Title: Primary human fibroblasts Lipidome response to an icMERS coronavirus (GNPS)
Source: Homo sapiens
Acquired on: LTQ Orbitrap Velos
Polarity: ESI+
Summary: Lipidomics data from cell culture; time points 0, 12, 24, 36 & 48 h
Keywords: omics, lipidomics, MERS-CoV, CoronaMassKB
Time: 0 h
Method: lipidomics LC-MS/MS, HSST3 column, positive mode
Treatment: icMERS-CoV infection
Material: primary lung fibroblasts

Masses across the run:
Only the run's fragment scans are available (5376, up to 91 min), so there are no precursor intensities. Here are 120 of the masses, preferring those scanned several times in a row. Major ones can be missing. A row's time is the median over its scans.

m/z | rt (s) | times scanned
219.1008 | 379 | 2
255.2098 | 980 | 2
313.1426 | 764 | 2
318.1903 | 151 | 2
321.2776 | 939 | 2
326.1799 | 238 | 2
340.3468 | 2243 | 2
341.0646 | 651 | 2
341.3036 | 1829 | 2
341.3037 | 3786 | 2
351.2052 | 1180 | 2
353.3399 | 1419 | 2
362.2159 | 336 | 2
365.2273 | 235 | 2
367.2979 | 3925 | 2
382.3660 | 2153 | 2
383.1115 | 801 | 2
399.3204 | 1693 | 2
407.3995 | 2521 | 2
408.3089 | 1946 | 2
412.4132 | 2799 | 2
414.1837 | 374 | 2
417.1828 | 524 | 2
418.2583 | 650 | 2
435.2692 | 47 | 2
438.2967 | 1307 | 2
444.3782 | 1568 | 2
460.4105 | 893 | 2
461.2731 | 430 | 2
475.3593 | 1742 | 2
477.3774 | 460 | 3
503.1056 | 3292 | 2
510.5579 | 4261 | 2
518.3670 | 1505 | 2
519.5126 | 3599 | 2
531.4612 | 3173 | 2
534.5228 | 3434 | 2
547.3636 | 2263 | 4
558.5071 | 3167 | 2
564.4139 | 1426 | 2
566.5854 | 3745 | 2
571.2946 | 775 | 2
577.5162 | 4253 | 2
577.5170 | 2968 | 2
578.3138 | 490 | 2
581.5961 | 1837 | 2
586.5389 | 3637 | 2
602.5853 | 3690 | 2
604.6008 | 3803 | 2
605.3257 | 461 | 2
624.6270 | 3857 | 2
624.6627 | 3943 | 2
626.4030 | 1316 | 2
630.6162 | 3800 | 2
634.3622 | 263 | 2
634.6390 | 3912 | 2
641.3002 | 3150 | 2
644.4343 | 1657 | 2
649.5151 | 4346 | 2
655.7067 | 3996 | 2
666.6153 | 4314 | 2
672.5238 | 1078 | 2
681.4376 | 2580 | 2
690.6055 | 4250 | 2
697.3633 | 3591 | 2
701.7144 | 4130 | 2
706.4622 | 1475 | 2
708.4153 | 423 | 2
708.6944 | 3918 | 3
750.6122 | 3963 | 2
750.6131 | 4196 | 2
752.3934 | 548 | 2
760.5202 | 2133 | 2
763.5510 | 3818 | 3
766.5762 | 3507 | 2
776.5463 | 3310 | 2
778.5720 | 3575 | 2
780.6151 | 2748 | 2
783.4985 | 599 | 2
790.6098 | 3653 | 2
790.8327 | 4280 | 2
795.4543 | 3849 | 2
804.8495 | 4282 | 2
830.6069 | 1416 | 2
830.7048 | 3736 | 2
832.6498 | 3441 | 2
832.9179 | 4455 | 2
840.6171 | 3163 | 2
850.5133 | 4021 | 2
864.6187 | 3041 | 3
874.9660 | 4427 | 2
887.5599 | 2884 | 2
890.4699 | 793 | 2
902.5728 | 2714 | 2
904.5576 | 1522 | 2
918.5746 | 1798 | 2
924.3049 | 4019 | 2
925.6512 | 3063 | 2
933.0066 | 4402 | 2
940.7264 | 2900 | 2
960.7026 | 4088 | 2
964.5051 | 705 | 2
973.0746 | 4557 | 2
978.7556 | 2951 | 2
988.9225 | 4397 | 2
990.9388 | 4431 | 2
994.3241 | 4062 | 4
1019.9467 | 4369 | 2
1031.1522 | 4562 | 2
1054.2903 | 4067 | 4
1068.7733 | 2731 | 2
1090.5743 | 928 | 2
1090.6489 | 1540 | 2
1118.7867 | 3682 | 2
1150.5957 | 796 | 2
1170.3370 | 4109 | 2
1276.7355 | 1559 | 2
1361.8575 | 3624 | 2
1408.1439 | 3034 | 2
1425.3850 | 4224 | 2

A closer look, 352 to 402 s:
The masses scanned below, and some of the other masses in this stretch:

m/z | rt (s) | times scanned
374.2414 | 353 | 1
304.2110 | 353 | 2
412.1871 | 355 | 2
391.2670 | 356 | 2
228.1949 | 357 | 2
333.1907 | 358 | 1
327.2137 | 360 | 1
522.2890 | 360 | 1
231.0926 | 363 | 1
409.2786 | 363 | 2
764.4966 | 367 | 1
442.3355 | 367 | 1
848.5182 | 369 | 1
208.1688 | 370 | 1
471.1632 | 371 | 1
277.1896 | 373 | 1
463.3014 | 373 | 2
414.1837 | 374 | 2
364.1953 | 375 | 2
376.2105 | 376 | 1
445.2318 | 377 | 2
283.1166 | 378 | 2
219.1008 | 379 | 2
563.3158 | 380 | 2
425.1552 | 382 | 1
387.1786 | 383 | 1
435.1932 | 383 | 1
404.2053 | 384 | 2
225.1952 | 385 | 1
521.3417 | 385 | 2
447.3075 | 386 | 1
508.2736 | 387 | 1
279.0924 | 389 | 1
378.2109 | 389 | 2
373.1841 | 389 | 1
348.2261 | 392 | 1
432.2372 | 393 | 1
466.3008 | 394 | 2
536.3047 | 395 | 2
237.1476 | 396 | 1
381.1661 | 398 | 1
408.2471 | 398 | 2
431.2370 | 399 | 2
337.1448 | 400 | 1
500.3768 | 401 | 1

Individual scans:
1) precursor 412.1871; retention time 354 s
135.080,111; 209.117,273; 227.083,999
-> [M+NH4]+ of C21H27ClO5: CC(C)(c1ccc(OCC(O)CO)cc1)c1ccc(OCC(O)CCl)cc1, or an isomer much like it. Confidence 0.95. Class: Benzene and substituted derivatives.
Structure candidates for C21H27ClO5 [M+NH4]+, most likely first: CC(C)(c1ccc(OCC(O)CO)cc1)c1ccc(OCC(O)CCl)cc1 40% | other 60%
Annotated peaks: 135.080: C9H11O+ | 209.117: C12H17O3+ | 227.083: C12H16ClO2+

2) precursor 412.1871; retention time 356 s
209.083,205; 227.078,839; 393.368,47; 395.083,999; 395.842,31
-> Composition C21H31ClNO5+; not identified further. Confidence 0.97. Class: Benzene and substituted derivatives. A better scan would help confirm this.
Annotated peaks: 209.083: C14H11NO+• | 227.078: C10H13NO5+•

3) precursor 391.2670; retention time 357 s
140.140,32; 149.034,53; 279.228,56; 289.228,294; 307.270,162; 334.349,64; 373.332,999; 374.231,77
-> Composition C21H35N4O3+; not identified further. A better scan would help confirm this. Much of the strong signal is not assigned to this ion.

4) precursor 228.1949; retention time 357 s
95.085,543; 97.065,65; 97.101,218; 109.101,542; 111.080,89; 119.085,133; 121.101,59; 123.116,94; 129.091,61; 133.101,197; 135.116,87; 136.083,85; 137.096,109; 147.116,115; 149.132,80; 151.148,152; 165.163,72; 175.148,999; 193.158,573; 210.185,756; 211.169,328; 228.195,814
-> Composition C13H26NO2+; not identified further. Confidence 1.00.
Annotated peaks: 95.085: C7H11+ | 97.065: C6H9O+ | 97.101: C7H13+ | 109.101: C8H13+ | 111.080: C7H11O+ | 119.085: C9H11+ | 121.101: C9H13+ | 123.116: C9H15+ | 129.091: C7H13O2+ loss of C6H13N | 133.101: C10H13+ | 135.116: C10H15+ | 147.116: C11H15+ | 149.132: C11H17+ | 151.148: C11H19+ loss of C2H7NO2 | 165.163: C12H21+ loss of CH5NO2 | 175.148: C13H19+ loss of 2 H2O + NH3 | 193.158: C13H21O+ loss of H2O + NH3 | 210.185: C13H24NO+ loss of H2O | 211.169: C13H23O2+ loss of NH3 | 228.195: C13H26NO2+ precursor

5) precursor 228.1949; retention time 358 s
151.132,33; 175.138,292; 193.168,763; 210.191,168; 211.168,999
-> Composition C13H26NO2+; not identified further. A better scan would help confirm this. Much of the strong signal is not assigned to this ion.

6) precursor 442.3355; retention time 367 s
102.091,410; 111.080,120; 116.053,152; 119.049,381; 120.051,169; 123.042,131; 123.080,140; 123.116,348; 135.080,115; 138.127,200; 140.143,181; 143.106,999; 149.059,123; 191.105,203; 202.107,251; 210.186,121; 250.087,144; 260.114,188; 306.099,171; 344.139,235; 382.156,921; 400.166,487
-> Small ions: 143.106 C8H15O2+, 140.143 C9H18N+, 123.116 C9H15+, 123.080 C8H11O+, 111.080 C7H11O+, 102.091 C5H12NO+. No confident formula. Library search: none.

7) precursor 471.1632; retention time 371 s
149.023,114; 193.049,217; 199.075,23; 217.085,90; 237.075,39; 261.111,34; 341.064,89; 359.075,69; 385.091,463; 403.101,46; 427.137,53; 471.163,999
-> C25H27O9+; most likely C25H26O9 as [M+H]+. No structure assigned. Confidence 0.83.
Annotated peaks: 149.023: C8H5O3+ | 193.049: C10H9O4+ | 199.075: C13H11O2+ | 217.085: C13H13O3+ | 237.075: C12H13O5+ | 261.111: C15H17O4+ | 341.064: C18H13O7+ | 359.075: C18H15O8+ | 385.091: C20H17O8+ loss of C5H10O | 403.101: C20H19O9+ loss of C5H8 | 427.137: C23H23O8+ loss of C2H4O | 471.163: C25H27O9+ precursor

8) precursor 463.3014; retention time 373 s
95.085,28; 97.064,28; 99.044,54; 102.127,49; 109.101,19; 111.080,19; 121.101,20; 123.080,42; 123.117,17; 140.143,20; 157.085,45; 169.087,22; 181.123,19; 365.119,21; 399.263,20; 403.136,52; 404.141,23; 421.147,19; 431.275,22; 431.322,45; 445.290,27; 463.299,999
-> Neutral losses: H2O to 445.290, CH4O to 431.275. Small ions: 157.085 C8H13O3+, 140.143 C9H18N+, 123.117 C9H15+, 123.080 C8H11O+, 121.101 C9H13+, 111.080 C7H11O+, 109.101 C8H13+, 102.127 C6H16N+, 99.044 C5H7O2+, 97.064 C6H9O+, 95.085 C7H11+. No confident formula. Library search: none.

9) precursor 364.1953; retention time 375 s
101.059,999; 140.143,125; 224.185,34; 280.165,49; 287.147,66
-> Ranked ion formulas (unconfirmed): C16H30NO8+, score 0.67. Under C16H30NO8+: assigned ions: 287.147 C14H23O6+, 101.059 C5H9O2+. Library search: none.

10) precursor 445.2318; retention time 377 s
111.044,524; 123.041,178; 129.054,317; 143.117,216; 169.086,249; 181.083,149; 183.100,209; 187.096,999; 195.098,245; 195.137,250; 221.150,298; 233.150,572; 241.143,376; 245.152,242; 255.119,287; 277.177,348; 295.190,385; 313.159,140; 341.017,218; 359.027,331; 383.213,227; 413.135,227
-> Small ions: 143.117 C7H15N2O+, 129.054 C6H9O3+, 111.044 C6H7O2+. No confident formula. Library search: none.

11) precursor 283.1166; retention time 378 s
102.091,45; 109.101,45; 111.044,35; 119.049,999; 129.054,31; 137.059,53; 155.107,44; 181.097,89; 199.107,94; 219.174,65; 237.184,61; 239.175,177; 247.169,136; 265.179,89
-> C14H19O6+; most likely C14H18O6 as [M+H]+. No structure assigned. Confidence 0.80.
Annotated peaks: 109.101: C8H13+ | 119.049: C8H7O+ | 137.059: C8H9O2+ | 155.107: C9H15O2+

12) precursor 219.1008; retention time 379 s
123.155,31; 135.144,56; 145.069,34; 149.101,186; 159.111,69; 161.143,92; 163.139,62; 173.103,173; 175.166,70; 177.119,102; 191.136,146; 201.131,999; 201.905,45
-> Composition C13H15O3+; not identified further. A better scan would help confirm this. Much of the strong signal is not assigned to this ion.

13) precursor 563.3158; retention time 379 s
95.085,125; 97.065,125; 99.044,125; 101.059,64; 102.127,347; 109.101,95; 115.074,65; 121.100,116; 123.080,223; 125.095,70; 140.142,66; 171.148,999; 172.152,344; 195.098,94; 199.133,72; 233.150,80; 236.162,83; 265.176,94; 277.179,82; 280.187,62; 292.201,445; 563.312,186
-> Small ions: 140.142 C9H18N+, 109.101 C8H13+, 102.127 C6H16N+, 99.044 C5H7O2+, 97.065 C6H9O+, 95.085 C7H11+. No confident formula. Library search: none.

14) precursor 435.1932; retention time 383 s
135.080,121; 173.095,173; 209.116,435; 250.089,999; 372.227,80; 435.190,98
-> Ranked ion formulas (unconfirmed): C22H31N2O5S+, score 0.85. If right, neutral C22H30N2O5S, [M+H]+. Under C22H31N2O5S+: fragments: 250.089 C13H16NO2S+, 209.116 C12H17O3+, 173.095 C12H13O+, 135.080 C9H11O+. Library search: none.

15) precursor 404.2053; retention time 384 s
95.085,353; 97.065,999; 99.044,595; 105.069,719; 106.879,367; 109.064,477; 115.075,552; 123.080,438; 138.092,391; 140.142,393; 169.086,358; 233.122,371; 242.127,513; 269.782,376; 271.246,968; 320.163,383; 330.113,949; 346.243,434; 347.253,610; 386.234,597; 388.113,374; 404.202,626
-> Tentative composition C22H30NO6+.

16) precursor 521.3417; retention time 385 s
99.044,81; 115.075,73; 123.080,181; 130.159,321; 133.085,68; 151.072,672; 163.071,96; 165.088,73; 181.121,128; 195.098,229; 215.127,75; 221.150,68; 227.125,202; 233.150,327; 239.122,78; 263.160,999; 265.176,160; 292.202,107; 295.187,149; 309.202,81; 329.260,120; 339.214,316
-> Small ions: 130.159 C8H20N+, 123.080 C8H11O+, 99.044 C5H7O2+. No confident formula. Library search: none.

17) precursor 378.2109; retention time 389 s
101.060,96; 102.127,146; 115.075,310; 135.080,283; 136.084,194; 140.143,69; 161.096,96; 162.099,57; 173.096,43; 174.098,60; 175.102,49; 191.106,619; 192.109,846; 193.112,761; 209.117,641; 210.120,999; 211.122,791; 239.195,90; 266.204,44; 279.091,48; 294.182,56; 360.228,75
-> Small ions: 140.143 C9H18N+, 135.080 C9H11O+, 115.075 C6H11O2+, 102.127 C6H16N+, 101.060 C5H9O2+. No confident formula. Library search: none.

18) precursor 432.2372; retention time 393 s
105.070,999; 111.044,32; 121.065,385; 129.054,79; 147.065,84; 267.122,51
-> Tentative composition C24H34NO6+. Confidence 0.85.
Annotated peaks: 105.070: C8H9+ | 121.065: C8H9O+ | 129.054: C6H9O3+ | 147.065: C6H11O4+ | 267.122: C14H19O5+

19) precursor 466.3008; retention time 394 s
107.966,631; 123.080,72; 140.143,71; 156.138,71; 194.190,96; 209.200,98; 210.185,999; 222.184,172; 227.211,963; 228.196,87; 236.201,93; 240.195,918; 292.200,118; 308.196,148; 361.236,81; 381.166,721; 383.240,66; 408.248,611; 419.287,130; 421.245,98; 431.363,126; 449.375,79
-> Small ions: 156.138 C9H18NO+, 140.143 C9H18N+, 123.080 C8H11O+. No confident formula. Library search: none.

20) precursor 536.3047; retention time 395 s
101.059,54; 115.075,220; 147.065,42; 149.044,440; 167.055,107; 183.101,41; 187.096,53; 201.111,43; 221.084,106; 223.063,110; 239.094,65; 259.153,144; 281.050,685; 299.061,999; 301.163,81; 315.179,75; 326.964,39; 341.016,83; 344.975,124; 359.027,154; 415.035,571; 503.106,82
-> Small ions: 149.044 C5H9O5+, 115.075 C6H11O2+, 101.059 C5H9O2+. No confident formula. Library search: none.

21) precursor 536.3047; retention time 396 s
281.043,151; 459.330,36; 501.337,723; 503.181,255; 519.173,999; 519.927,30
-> Reads as siloxane background ion. A better scan would help confirm this. Confidence 0.93.

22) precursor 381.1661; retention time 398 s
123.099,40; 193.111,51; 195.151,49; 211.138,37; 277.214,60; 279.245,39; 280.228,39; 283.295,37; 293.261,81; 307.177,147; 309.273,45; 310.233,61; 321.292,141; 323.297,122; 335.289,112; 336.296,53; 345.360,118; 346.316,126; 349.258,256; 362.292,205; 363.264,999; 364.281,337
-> Tentative composition C21H26NaO5+. Another ion of the same compound would help confirm this. Much of the strong signal is not assigned to this ion.

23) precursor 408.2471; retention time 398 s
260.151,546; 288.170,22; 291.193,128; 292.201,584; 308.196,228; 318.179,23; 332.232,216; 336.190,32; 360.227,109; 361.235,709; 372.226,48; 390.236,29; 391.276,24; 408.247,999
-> Ranked ion formulas (unconfirmed): C21H34N3O5+, score 0.87. If right, neutral C21H33N3O5, [M+H]+. Under C21H34N3O5+: assigned ions: 390.236 C21H32N3O4+, 372.226 C21H30N3O3+, 360.227 C20H30N3O3+, 336.190 C17H26N3O4+, 332.232 C19H30N3O2+, 308.196 C16H26N3O3+, 292.201 C16H26N3O2+. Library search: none.

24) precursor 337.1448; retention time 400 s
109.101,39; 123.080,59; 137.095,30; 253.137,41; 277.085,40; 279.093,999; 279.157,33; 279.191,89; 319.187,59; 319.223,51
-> Tentative composition C19H18FN4O+. Confidence 0.57.
Annotated peaks: 123.080: C8H11O+ | 279.093: C17H12FN2O+ loss of C2H6N2

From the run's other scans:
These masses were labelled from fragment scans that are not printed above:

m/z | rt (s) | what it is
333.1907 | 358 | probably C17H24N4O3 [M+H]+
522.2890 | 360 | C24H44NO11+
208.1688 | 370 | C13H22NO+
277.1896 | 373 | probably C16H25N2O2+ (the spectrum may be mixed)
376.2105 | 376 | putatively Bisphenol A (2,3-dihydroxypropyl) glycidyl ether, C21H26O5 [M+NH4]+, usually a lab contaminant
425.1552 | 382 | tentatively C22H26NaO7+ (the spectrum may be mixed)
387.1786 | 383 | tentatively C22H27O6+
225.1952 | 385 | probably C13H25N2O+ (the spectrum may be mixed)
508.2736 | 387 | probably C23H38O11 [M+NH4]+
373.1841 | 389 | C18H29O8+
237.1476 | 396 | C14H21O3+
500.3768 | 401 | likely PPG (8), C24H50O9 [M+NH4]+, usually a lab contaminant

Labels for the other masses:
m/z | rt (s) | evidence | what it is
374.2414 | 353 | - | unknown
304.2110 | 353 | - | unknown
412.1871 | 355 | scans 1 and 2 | CC(C)(c1ccc(OCC(O)CO)cc1)c1ccc(OCC(O)CCl)cc1 or an isomer, C21H27ClO5 [M+NH4]+
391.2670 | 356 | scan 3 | probably C21H35N4O3+ (the spectrum may be mixed)
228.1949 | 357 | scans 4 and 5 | C13H26NO2+
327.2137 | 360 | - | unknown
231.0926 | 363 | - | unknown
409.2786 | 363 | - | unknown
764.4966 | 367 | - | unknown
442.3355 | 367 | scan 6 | unknown
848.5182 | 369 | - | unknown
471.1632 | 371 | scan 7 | probably C25H26O9 [M+H]+
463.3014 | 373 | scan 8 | unknown
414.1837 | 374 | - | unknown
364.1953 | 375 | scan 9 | unknown
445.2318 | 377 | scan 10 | unknown
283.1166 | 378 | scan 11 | probably C14H18O6 [M+H]+
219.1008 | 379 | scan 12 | probably C13H15O3+ (the spectrum may be mixed)
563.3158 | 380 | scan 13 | unknown
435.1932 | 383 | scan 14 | unknown
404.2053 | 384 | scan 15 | tentatively C22H30NO6+
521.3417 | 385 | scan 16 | unknown
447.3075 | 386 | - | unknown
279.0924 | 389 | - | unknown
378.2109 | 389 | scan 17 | unknown
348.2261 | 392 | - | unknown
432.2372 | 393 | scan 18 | tentatively C24H34NO6+
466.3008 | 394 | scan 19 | unknown
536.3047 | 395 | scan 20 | unknown
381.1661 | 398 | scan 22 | tentatively C21H26NaO5+ (the spectrum may be mixed)
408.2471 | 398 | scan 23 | unknown
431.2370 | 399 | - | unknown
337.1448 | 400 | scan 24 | tentatively C19H18FN4O+